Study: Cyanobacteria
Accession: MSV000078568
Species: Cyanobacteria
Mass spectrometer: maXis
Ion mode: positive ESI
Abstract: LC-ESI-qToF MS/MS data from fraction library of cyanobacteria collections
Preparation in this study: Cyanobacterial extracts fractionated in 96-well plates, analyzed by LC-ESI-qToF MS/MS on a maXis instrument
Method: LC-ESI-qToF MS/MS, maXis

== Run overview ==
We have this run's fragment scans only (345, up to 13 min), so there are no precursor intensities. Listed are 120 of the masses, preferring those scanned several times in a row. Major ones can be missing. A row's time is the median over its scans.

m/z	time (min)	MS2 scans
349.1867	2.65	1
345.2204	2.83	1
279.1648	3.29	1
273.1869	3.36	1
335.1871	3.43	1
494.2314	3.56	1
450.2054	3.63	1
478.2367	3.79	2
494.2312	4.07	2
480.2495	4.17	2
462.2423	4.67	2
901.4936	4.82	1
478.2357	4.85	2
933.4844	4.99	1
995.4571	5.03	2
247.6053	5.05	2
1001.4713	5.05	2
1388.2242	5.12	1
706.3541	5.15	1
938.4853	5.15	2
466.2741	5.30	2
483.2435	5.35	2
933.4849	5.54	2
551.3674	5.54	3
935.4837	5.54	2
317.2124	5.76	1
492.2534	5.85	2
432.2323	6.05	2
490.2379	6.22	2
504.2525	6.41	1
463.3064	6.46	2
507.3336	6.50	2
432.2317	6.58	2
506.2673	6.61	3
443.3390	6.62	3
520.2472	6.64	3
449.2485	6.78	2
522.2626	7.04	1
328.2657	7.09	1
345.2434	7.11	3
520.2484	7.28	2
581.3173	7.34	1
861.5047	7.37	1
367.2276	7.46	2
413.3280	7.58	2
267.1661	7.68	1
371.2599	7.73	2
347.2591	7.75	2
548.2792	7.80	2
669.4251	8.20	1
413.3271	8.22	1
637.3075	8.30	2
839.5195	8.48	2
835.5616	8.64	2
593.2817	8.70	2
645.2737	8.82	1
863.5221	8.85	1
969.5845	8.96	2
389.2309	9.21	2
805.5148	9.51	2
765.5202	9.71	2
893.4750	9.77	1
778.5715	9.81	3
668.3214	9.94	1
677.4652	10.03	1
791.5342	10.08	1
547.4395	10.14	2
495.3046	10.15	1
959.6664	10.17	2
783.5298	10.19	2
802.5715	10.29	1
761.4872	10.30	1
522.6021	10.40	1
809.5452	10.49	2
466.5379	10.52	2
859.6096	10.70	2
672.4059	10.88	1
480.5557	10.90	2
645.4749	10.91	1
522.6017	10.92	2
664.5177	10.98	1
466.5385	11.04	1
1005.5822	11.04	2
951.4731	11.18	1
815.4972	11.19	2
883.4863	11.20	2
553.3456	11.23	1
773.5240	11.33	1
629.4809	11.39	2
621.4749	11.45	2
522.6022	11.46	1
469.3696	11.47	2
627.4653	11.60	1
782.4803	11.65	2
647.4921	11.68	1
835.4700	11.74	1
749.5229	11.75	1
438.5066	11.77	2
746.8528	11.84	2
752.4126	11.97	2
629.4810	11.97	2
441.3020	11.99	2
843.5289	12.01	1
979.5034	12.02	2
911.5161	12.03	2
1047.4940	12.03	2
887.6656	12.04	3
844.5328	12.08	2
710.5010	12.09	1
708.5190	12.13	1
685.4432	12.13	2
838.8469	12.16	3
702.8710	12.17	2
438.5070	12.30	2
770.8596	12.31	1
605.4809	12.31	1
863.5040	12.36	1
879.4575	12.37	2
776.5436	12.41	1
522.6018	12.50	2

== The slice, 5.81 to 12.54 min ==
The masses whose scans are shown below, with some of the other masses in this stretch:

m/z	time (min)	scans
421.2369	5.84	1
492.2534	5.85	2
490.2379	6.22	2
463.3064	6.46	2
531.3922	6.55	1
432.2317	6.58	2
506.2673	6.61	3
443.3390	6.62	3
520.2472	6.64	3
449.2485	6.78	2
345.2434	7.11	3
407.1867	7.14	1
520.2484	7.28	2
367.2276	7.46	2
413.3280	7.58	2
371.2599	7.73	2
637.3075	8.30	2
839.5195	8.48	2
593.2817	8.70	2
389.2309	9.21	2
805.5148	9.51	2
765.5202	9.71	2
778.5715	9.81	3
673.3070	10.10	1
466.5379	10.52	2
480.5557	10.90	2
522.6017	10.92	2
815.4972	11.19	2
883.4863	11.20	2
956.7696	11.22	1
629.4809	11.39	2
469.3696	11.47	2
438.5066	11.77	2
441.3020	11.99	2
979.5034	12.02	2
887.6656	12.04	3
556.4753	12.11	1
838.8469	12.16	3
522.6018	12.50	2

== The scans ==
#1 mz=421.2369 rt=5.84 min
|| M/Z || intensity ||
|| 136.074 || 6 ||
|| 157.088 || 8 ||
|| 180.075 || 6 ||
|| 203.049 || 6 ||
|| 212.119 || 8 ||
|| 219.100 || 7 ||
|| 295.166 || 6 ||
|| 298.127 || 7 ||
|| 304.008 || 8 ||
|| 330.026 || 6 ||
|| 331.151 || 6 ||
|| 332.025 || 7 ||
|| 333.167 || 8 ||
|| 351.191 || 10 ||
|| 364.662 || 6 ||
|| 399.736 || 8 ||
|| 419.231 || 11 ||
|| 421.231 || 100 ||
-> Tentative composition C18H39NaO7P+. A better scan would help confirm this.

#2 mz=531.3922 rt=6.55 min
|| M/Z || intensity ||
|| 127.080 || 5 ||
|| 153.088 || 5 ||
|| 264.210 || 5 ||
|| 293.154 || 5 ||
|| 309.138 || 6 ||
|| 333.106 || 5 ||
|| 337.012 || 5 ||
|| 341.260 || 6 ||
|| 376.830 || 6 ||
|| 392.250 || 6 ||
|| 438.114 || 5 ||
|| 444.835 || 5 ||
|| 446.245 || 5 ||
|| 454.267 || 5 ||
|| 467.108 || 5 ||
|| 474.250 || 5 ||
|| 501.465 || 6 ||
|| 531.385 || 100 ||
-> Tentative composition C27H56NaO8+. Another ion of the same compound would help confirm this.

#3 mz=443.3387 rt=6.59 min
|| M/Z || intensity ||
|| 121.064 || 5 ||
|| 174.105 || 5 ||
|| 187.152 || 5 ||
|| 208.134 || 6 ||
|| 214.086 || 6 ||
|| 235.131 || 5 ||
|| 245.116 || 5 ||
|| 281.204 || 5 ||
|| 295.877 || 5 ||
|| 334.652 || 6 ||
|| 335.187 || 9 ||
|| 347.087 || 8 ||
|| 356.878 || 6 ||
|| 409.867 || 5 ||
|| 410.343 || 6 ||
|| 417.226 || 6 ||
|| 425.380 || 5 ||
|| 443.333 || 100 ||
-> Tentative composition C23H48NaO6+. Another ion of the same compound would help confirm this.

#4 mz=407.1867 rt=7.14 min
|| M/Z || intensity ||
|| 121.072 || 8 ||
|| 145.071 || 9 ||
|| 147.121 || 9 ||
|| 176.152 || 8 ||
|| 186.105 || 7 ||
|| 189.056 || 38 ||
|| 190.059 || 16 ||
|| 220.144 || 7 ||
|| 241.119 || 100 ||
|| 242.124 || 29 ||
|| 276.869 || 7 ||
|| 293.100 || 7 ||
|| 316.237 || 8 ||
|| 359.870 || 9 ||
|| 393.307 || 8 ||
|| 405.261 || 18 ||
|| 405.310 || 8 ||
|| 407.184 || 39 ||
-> C23H28NaO5+; most likely C23H28O5 as [M+Na]+. No structure assigned. A better scan would help confirm this. Confidence 0.71.
Peak formulas, by exact mass: 407.184: C23H28NaO5+ precursor; 241.119: C14H18NaO2+; 189.056: C11H9O3+

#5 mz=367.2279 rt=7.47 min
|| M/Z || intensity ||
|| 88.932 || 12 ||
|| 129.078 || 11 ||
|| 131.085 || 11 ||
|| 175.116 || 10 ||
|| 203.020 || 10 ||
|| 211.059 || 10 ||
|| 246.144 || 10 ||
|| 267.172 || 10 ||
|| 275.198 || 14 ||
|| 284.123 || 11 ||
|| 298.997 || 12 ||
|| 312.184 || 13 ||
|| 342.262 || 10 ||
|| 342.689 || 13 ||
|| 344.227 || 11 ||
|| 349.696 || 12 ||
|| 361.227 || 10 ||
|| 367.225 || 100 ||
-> Tentative composition C22H32NaO3+. Another ion of the same compound would help confirm this.

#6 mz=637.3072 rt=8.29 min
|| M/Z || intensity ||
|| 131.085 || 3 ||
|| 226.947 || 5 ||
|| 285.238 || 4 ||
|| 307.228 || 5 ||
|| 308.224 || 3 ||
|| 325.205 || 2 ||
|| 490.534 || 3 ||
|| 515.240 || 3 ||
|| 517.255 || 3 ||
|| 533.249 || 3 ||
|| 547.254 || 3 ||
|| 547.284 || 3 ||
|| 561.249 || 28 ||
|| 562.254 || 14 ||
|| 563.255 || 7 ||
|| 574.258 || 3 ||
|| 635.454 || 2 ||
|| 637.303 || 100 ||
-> Tentative composition C33H51O8P2+. A better scan would help confirm this. Confidence 0.72.
Peak formulas, by exact mass: 637.303: C33H51O8P2+ precursor; 561.249: C30H43O6P2+ (C3H8O2 lost); 533.249: C32H38O5P+; 515.240: C32H36O4P+; 131.085: C10H11+
Structure candidates for C33H50O8P2 [M+H]+, most likely first: CC(C)(C)c1ccc(OP2(=O)OCC3(CO2)COP(=O)(Oc2ccc(C(C)(C)C)cc2C(C)(C)C)OC3)c(C(C)(C)C)c1 (0.30); not listed (0.70)

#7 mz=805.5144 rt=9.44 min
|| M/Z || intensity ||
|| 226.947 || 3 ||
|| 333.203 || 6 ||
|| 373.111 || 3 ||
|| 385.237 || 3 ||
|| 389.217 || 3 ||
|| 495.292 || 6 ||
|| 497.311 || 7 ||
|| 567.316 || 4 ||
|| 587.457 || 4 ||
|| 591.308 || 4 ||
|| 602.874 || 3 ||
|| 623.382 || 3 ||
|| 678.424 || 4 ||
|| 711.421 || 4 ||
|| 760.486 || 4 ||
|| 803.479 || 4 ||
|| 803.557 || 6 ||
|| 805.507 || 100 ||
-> Tentative composition C40H78KO13+. Another ion of the same compound would help confirm this.

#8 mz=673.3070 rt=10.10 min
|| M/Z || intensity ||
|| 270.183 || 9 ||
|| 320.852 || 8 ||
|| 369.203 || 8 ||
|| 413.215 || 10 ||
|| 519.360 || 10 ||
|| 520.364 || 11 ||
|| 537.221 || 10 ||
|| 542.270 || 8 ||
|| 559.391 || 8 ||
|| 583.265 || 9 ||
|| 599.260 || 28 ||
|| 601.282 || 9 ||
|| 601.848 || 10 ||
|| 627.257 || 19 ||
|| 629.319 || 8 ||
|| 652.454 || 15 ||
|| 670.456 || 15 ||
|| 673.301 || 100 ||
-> Tentative composition C38H42N4NaO6+. A better scan would help confirm this. Confidence 0.60.
Peak formulas, by exact mass: 673.301: C38H42N4NaO6+ precursor; 627.257: C36H36N4NaO5+ (C2H6O lost)

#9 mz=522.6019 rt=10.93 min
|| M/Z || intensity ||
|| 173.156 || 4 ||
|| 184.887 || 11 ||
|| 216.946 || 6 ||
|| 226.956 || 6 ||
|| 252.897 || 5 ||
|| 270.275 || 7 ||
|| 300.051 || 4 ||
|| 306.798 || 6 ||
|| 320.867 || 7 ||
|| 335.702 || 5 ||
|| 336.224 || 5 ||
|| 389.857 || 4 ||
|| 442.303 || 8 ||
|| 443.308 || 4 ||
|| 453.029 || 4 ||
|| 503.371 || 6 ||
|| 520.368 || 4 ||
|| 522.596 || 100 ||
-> Tentative composition C36H76N+. A better scan would help confirm this.

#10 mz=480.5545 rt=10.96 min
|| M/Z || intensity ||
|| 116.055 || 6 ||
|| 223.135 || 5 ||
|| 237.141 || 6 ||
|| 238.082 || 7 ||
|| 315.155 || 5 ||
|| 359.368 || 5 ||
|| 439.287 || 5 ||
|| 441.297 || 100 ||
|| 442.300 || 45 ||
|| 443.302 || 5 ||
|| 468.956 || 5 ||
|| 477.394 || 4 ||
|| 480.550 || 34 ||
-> Tentative composition C33H70N+. A better scan would help confirm this. Much of the strong signal is not assigned to this ion.

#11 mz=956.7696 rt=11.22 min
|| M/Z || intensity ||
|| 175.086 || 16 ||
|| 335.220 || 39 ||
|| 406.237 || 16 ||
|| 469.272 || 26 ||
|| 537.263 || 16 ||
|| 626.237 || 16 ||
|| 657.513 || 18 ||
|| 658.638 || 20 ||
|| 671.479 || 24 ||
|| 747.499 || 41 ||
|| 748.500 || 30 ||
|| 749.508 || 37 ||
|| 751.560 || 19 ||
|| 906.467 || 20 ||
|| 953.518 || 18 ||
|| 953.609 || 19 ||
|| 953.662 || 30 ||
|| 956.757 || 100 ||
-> Tentative composition C60H103NNaO6+. Another ion of the same compound would help confirm this.

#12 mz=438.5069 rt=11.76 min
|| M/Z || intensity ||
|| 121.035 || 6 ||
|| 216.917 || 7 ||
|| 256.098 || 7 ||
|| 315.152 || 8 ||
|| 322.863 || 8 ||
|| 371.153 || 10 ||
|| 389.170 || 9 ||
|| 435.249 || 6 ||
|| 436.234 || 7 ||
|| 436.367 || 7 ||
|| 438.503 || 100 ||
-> Tentative composition C30H64N+. A better scan would help confirm this.

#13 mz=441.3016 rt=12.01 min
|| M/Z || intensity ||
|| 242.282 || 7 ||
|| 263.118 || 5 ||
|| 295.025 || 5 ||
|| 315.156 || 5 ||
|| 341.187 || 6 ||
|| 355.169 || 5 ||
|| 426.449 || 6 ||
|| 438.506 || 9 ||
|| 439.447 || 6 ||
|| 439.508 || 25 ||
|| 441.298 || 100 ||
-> Tentative composition C26H42NaO4+. A better scan would help confirm this.

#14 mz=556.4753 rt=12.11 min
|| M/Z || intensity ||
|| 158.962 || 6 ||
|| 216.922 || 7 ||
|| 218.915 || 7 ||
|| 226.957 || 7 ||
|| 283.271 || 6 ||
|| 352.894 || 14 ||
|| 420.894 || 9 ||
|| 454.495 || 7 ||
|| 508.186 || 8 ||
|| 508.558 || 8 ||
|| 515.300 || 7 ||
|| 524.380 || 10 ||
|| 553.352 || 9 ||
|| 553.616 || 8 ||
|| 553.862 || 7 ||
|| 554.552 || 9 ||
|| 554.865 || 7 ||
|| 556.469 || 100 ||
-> Tentative composition C34H63NNaO3+. Another ion of the same compound would help confirm this.

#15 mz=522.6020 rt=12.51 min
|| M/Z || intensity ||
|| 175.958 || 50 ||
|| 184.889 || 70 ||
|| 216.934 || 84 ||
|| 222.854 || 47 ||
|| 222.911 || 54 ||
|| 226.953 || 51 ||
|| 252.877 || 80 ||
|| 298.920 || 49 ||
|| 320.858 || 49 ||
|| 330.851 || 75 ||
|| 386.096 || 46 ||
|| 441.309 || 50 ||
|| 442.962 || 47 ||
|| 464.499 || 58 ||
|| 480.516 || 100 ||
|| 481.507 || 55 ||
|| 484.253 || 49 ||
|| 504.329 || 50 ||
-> Tentative composition C36H76N+. A better scan would help confirm this.

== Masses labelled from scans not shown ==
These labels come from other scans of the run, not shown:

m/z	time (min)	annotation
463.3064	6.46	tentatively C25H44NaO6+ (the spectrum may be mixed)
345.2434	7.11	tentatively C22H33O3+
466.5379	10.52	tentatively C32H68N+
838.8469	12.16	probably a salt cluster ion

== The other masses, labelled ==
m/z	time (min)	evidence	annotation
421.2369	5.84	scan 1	tentatively C18H39NaO7P+
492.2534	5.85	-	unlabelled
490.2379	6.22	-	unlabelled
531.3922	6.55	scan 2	tentatively C27H56NaO8+
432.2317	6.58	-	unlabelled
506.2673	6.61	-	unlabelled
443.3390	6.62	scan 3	tentatively C23H48NaO6+
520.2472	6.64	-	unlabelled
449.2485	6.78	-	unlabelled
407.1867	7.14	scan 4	probably C23H28O5 [M+Na]+
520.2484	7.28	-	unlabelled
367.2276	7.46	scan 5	tentatively C22H32NaO3+
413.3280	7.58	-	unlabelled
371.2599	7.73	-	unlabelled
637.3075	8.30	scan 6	tentatively C33H51O8P2+
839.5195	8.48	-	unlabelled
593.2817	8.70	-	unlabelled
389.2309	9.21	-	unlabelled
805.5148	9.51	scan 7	tentatively C40H78KO13+
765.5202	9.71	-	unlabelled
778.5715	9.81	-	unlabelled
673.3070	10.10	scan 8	tentatively C38H42N4NaO6+
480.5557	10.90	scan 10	tentatively C33H70N+ (the spectrum may be mixed)
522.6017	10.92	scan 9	tentatively C36H76N+
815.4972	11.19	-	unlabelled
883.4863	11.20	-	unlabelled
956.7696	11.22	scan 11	tentatively C60H103NNaO6+
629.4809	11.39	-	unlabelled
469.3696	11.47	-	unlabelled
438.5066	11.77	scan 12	tentatively C30H64N+
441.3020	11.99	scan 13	tentatively C26H42NaO4+
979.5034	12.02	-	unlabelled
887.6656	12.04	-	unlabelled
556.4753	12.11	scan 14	tentatively C34H63NNaO3+
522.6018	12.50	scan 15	tentatively C36H76N+